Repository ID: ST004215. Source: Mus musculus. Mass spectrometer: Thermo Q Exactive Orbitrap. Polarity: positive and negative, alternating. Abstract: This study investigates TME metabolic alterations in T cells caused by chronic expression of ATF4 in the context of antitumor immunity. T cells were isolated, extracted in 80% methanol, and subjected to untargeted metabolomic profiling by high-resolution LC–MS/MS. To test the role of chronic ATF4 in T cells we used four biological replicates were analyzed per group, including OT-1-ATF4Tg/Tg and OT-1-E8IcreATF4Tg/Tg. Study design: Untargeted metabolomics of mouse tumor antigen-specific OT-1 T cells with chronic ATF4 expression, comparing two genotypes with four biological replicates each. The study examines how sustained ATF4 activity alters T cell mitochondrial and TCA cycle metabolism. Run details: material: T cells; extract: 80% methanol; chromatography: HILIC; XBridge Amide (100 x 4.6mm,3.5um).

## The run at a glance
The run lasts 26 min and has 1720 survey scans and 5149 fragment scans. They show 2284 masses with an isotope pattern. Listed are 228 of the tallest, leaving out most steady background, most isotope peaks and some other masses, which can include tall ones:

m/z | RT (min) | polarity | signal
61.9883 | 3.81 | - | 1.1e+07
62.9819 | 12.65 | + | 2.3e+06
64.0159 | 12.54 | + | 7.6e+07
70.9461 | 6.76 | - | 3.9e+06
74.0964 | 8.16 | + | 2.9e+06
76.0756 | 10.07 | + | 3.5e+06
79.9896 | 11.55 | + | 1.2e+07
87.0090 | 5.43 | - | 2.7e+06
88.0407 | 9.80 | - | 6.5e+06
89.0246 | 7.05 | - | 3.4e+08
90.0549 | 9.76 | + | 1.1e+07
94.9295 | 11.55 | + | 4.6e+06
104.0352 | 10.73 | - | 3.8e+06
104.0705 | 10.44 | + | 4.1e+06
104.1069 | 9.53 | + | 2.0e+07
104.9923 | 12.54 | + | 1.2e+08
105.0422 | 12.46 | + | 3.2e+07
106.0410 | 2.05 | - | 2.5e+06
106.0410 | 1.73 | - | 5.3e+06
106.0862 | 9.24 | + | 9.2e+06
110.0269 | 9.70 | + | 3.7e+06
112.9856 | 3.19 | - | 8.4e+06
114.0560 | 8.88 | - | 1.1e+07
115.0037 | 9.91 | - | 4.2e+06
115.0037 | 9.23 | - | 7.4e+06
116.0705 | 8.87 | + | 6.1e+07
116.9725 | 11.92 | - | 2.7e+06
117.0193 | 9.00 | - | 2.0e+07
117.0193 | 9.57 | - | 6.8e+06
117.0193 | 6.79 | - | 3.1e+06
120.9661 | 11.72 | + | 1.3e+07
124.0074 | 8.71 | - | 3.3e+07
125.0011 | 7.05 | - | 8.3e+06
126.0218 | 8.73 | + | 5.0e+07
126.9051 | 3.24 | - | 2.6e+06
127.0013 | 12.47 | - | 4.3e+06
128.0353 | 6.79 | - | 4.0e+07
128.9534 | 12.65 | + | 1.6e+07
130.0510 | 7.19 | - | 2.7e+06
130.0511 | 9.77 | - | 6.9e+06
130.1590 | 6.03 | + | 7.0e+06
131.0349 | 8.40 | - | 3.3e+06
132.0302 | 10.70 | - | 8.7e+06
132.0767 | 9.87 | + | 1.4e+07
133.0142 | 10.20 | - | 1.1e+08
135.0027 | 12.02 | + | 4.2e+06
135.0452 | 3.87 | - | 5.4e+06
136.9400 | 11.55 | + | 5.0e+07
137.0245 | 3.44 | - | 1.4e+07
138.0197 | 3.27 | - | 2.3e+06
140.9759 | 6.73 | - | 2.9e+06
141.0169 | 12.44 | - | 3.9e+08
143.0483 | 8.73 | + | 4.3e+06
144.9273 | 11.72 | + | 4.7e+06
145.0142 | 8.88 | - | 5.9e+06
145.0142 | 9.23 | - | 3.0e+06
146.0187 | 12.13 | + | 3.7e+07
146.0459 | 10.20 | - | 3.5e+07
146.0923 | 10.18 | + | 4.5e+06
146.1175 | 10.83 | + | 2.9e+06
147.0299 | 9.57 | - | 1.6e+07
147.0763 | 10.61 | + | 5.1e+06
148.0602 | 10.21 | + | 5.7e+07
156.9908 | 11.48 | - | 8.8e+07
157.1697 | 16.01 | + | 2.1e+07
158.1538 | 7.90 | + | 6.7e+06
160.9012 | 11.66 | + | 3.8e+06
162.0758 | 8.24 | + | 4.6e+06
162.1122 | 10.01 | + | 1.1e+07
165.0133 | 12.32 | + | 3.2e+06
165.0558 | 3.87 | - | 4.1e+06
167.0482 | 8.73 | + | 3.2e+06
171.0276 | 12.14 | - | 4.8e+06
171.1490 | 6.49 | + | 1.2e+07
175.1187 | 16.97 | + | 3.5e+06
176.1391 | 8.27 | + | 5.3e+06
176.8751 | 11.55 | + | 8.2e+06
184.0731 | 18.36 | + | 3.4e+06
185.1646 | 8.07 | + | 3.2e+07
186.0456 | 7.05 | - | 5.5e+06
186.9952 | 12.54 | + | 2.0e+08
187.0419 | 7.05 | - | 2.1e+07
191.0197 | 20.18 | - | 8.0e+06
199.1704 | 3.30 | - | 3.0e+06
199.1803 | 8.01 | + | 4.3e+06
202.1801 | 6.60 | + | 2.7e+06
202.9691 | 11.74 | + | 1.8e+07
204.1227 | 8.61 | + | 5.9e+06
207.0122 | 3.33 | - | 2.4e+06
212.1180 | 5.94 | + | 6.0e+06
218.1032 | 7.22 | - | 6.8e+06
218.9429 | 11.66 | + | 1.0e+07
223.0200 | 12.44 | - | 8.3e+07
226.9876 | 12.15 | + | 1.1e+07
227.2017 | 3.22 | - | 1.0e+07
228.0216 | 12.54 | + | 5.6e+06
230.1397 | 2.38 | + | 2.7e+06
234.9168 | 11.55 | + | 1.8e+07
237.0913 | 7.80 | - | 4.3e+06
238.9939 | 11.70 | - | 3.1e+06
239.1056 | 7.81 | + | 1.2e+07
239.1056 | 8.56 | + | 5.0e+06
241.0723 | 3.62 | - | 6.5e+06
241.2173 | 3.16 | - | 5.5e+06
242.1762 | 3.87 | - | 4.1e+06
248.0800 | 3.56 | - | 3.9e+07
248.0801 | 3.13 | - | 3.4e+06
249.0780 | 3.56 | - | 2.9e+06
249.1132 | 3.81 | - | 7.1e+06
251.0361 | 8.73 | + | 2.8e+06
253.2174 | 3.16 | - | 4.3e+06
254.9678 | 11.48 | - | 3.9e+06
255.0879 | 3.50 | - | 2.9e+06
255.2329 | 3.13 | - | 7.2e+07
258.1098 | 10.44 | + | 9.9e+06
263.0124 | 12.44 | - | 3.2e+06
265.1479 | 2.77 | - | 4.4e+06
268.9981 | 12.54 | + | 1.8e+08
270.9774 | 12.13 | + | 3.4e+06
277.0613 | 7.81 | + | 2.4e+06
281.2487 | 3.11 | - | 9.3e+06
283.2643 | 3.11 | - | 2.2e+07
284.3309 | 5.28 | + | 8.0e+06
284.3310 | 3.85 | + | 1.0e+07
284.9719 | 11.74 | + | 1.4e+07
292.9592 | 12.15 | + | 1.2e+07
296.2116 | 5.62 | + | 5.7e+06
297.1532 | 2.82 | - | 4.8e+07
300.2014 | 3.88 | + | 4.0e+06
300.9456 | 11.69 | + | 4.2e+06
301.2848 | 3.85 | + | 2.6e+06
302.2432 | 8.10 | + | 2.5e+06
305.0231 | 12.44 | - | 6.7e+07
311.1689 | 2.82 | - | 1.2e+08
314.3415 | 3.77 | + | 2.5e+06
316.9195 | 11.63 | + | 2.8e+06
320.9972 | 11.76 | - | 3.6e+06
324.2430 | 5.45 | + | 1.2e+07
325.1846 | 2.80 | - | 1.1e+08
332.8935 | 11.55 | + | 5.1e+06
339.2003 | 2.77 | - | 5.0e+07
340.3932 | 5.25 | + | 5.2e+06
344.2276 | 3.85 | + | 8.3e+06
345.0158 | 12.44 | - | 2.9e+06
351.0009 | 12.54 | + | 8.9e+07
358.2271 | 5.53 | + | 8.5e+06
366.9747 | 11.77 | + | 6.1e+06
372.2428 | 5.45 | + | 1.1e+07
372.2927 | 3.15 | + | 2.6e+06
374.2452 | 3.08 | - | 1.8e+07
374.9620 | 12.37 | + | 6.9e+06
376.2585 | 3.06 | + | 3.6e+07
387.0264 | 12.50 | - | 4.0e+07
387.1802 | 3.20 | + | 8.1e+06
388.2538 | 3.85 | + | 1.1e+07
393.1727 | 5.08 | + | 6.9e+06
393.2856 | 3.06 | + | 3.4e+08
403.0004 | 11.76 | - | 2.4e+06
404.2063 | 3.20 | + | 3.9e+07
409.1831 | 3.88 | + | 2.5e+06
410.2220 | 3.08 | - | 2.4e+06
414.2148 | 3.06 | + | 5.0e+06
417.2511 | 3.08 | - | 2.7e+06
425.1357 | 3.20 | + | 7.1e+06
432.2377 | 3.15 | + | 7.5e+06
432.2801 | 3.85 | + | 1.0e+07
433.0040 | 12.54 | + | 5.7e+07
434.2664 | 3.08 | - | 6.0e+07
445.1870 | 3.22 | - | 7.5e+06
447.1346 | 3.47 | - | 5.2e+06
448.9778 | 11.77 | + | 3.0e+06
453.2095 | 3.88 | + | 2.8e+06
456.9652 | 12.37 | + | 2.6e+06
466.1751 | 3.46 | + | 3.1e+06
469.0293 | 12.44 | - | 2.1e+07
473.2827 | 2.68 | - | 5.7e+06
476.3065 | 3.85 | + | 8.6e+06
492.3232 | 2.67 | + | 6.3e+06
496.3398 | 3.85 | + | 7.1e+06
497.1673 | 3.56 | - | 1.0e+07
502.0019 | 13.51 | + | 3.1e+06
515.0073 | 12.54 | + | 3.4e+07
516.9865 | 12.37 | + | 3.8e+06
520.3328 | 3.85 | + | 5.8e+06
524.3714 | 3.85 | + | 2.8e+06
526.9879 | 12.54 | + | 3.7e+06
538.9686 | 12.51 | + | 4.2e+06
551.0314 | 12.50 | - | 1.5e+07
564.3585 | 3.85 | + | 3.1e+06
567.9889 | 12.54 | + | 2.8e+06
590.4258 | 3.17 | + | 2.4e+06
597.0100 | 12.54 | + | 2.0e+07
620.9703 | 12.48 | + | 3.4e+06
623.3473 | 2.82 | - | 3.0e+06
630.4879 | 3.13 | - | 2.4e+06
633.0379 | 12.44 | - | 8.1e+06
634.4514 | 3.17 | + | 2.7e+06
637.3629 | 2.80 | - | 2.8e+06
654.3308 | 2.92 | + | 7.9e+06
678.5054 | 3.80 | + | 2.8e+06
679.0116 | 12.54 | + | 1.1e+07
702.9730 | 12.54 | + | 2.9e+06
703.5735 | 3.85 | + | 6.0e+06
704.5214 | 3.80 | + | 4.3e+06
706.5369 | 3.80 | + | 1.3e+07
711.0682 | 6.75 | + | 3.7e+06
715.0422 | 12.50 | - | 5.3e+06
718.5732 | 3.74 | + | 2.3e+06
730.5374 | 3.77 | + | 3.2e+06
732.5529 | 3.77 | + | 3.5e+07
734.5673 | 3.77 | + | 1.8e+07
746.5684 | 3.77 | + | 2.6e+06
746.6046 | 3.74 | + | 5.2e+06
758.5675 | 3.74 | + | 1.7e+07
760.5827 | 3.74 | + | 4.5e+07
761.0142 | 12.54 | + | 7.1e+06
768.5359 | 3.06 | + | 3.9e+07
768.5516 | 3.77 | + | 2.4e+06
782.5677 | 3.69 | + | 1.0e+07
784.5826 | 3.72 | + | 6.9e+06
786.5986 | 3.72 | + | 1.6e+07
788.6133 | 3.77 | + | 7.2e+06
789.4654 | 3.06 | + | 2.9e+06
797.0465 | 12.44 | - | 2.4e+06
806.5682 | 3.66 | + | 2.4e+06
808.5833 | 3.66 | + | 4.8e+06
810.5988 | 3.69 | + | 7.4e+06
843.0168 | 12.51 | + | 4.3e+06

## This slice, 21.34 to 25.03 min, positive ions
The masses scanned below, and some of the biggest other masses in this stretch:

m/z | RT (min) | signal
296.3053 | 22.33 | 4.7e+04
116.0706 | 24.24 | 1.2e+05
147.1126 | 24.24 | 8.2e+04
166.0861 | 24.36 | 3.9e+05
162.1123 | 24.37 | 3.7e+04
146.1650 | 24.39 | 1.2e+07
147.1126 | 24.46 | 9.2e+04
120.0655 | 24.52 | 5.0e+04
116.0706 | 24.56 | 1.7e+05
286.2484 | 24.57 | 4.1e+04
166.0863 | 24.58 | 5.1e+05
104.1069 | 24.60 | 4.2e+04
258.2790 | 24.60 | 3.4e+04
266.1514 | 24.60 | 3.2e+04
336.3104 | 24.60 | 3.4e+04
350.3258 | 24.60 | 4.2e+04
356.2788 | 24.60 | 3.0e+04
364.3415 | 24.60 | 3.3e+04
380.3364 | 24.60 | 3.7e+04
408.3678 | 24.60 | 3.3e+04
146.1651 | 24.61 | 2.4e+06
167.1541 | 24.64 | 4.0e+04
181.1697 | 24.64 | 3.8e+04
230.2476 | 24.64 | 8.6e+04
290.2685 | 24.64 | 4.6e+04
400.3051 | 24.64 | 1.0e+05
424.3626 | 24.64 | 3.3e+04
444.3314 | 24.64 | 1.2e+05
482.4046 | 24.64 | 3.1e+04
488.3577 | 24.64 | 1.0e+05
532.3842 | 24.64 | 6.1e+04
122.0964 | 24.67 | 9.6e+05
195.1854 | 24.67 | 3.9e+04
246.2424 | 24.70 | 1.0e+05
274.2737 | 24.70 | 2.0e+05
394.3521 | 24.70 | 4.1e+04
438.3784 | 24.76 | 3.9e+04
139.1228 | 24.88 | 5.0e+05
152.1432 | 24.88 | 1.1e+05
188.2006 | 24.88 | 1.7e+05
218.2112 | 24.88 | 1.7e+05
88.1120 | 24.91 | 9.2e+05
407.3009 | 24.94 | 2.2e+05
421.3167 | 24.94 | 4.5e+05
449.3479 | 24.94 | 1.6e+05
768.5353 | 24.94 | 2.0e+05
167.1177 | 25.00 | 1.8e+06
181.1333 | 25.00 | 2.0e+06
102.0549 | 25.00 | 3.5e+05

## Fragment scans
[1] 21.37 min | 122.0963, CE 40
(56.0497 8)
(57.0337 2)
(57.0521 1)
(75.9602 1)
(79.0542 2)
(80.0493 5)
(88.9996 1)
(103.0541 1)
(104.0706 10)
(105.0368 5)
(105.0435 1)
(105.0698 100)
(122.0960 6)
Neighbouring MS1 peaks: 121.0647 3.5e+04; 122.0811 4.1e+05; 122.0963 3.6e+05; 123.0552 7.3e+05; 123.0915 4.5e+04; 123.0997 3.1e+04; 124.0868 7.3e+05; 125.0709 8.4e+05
Assigned ions: 105.0698 C8H9+, 56.0497 C3H6N+. The ion is C8H12N+. Class: Benzene and substituted derivatives.

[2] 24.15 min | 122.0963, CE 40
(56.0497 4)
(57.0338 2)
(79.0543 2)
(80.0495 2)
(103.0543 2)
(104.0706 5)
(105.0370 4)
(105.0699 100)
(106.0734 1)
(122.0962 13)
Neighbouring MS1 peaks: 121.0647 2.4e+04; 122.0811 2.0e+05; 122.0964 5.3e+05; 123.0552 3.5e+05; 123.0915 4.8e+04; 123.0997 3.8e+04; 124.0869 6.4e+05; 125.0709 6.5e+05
Peaks explained: 105.0699 C8H9+, 56.0497 C3H6N+. The ion is C8H12N+. Class: Benzene and substituted derivatives.

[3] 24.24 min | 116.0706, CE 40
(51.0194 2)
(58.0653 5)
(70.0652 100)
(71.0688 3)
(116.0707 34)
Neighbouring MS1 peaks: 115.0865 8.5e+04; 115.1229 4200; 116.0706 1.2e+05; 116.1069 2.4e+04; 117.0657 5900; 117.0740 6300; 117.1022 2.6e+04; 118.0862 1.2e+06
Best structure, with high confidence: Proline, O=C(O)C1CCCN1 (C5H9NO2, [M+H]+). Class: Carboxylic acids and derivatives.
Chance of each structure for C5H9NO2 [M+H]+: 0.92 Proline, O=C(O)C1CCCN1; 0.08 none of these

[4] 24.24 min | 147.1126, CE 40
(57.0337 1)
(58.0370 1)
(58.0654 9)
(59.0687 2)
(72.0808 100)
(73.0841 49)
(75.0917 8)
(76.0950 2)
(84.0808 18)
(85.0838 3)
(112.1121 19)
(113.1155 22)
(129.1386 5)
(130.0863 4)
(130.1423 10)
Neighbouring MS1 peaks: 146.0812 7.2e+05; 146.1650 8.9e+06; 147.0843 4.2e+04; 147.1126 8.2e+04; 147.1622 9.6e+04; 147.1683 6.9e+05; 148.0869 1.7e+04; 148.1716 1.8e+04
The ion is C6H15N2O2+.

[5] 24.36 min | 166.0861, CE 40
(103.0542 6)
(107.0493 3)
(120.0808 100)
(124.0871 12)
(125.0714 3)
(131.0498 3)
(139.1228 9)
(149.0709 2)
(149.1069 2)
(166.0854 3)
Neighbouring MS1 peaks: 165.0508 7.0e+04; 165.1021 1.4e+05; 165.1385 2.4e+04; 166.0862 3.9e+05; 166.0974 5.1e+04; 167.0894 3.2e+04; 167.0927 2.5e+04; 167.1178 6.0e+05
Fragment formulas: 120.0808 C8H10N+, 103.0542 C8H7+. Best structure, with high confidence: Phenylalanine, NC(Cc1ccccc1)C(=O)O (C9H11NO2, [M+H]+). Class: Carboxylic acids and derivatives.
Chance of each structure for C9H11NO2 [M+H]+: 0.93 Phenylalanine, NC(Cc1ccccc1)C(=O)O; 0.07 none of these

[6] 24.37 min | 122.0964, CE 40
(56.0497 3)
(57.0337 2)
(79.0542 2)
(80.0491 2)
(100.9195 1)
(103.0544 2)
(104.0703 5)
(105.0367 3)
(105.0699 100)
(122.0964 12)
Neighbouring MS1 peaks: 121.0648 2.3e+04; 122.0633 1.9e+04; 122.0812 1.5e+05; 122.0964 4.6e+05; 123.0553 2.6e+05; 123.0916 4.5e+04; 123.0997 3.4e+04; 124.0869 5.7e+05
The ion is C8H12N+. Class: Benzene and substituted derivatives.

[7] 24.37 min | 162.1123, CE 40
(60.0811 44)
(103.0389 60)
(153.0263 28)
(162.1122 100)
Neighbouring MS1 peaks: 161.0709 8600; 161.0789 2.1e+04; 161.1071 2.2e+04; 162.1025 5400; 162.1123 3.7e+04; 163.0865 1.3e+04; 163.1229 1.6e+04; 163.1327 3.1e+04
Peaks explained: 103.0389 C4H7O3+, 60.0811 C3H10N+. The ion is C7H16NO3+.

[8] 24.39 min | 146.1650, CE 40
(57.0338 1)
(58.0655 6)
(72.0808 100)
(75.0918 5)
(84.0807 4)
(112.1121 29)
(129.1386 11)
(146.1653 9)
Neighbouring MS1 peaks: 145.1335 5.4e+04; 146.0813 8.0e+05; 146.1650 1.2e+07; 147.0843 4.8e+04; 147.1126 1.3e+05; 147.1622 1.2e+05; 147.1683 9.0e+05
Neutral formula C7H19N3 ([M+H]+); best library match spermidine, SMILES NCCCCNCCCN.

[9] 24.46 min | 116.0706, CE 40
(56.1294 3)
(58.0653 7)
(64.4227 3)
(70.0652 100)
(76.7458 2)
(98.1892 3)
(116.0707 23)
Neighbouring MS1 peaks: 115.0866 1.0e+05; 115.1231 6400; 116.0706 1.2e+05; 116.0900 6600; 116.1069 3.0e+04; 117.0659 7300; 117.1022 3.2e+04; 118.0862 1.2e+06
Neutral losses: CH2O2 to 70.0652. Assigned ions: 70.0652 C4H8N+, 58.0653 C3H8N+. [M+H]+ of C5H9NO2; probably Proline, O=C(O)C1CCCN1 or a near isomer. Class: Carboxylic acids and derivatives.
Chance of each structure for C5H9NO2 [M+H]+: 0.49 Proline, O=C(O)C1CCCN1; 0.51 none of these

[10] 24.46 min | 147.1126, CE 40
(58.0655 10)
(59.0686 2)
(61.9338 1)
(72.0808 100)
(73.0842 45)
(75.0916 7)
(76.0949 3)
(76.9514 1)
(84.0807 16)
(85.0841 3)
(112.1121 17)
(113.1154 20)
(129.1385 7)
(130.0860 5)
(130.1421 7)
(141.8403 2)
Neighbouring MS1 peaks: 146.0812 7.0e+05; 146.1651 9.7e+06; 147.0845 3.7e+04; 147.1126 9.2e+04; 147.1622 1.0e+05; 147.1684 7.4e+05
The ion is C6H15N2O2+.

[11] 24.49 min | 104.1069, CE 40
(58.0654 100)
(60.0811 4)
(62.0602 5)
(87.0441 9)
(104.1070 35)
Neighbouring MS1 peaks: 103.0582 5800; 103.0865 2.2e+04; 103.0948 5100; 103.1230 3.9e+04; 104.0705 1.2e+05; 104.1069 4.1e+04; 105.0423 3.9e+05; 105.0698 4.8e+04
The ion is C5H14NO+.

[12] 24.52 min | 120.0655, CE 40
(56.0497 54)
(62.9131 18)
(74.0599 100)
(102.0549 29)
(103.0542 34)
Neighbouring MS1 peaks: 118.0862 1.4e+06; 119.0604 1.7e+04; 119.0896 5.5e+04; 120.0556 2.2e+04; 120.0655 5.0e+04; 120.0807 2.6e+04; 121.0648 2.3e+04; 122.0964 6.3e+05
Neutral losses: CH2O2 to 74.0599, CH2O2 + H2O to 56.0497. By mass alone: 102.0549 C4H8NO2+, 74.0599 C3H8NO+, 56.0497 C3H6N+. The spectrum may be mixed.

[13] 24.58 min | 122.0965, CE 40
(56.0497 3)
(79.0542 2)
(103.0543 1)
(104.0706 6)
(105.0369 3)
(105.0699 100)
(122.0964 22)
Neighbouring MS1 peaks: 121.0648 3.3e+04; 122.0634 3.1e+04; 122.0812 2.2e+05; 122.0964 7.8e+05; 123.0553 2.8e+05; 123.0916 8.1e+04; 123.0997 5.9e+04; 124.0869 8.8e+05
The ion is C8H12N+. Class: Benzene and substituted derivatives.

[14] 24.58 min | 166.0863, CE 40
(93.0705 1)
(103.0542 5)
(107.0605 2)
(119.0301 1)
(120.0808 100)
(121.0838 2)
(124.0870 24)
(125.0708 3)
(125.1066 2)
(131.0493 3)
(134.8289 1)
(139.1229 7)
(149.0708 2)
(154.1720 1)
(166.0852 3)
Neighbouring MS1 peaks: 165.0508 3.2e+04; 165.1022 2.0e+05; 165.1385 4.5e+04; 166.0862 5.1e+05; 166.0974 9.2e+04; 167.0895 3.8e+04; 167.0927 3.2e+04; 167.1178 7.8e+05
Neutral losses: CH2O2 to 120.0808. [M+H]+ of C9H11NO2, probably Phenylalanine, NC(Cc1ccccc1)C(=O)O. Class: Carboxylic acids and derivatives.
Chance of each structure for C9H11NO2 [M+H]+: 0.89 Phenylalanine, NC(Cc1ccccc1)C(=O)O; 0.11 none of these

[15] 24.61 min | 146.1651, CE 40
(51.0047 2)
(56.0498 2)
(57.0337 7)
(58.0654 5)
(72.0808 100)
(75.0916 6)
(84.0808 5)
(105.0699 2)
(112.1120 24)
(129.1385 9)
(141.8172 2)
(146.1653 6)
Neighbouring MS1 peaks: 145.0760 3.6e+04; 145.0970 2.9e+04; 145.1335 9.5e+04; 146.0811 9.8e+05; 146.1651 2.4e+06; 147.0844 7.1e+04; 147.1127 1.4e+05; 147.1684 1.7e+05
[M+H]+, C7H19N3, C(CN)CCNCCCN, spermidine [level 2]. Compound class: Organic nitrogen compounds > Organonitrogen compounds.

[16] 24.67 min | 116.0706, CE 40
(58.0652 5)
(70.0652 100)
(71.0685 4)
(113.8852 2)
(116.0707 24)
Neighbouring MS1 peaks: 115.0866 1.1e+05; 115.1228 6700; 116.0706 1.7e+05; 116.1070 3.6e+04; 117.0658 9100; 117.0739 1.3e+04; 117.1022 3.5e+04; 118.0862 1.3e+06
Best structure, with high confidence: Proline, O=C(O)C1CCCN1 (C5H9NO2, [M+H]+). Class: Carboxylic acids and derivatives.
Chance of each structure for C5H9NO2 [M+H]+: 0.92 Proline, O=C(O)C1CCCN1; 0.08 none of these

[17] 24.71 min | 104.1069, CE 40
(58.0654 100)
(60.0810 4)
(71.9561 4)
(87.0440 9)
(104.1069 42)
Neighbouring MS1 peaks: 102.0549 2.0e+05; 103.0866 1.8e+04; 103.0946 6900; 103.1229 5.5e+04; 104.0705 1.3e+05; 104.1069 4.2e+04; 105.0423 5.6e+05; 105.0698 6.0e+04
The ion is C5H14NO+.

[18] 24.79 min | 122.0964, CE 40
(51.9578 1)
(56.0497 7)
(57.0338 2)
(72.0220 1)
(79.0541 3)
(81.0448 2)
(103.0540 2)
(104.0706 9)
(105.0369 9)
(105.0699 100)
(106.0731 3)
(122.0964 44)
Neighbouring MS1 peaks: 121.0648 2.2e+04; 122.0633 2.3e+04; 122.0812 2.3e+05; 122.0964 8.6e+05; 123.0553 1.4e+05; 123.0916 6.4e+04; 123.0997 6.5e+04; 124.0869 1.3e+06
Fragment formulas: 105.0699 C8H9+, 56.0497 C3H6N+. The ion is C8H12N+.

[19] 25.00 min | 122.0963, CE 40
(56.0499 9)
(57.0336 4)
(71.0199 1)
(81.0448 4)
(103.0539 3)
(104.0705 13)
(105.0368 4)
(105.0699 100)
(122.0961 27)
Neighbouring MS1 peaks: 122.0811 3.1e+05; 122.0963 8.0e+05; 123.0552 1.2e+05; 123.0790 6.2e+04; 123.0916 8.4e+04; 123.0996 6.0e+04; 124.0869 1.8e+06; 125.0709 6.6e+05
The ion is C8H12N+.

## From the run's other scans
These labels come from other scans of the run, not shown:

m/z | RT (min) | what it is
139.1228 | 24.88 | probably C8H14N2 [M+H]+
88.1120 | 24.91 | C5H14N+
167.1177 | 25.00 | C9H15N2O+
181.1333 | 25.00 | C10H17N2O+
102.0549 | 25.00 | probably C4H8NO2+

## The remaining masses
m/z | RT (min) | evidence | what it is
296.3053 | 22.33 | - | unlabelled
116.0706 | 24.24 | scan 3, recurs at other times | Proline, C5H9NO2 [M+H]+ (perhaps background, or a peak's tail)
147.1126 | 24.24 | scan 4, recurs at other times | C6H15N2O2+ (perhaps background, or a peak's tail)
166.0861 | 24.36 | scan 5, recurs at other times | Phenylalanine, C9H11NO2 [M+H]+ (perhaps background, or a peak's tail)
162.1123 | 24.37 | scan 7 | C7H16NO3+
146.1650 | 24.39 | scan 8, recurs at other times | putatively spermidine, C7H19N3 [M+H]+ (perhaps background, or a peak's tail)
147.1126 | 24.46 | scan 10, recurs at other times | C6H15N2O2+ (perhaps background, or a peak's tail)
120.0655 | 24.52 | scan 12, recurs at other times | unlabelled (perhaps background, or a peak's tail)
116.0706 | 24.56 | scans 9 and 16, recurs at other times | likely Proline or an isomer, C5H9NO2 [M+H]+ (perhaps background, or a peak's tail)
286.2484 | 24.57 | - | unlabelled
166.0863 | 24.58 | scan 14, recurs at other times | likely Phenylalanine, C9H11NO2 [M+H]+ (perhaps background, or a peak's tail)
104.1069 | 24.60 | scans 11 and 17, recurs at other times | C5H14NO+ (perhaps background, or a peak's tail)
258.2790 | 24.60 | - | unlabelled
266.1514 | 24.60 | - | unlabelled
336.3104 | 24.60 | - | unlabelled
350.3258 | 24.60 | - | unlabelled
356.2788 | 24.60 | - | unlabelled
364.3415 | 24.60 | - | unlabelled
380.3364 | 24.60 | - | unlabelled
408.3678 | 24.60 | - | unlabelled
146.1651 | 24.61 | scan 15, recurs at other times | putatively spermidine, C7H19N3 [M+H]+ (perhaps background, or a peak's tail)
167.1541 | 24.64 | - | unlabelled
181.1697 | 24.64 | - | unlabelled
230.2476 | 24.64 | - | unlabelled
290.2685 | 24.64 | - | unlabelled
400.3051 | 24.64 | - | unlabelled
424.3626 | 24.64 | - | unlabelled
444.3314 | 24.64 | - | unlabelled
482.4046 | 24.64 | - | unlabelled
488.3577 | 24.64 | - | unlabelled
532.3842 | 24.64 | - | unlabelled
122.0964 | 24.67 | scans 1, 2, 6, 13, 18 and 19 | C8H12N+
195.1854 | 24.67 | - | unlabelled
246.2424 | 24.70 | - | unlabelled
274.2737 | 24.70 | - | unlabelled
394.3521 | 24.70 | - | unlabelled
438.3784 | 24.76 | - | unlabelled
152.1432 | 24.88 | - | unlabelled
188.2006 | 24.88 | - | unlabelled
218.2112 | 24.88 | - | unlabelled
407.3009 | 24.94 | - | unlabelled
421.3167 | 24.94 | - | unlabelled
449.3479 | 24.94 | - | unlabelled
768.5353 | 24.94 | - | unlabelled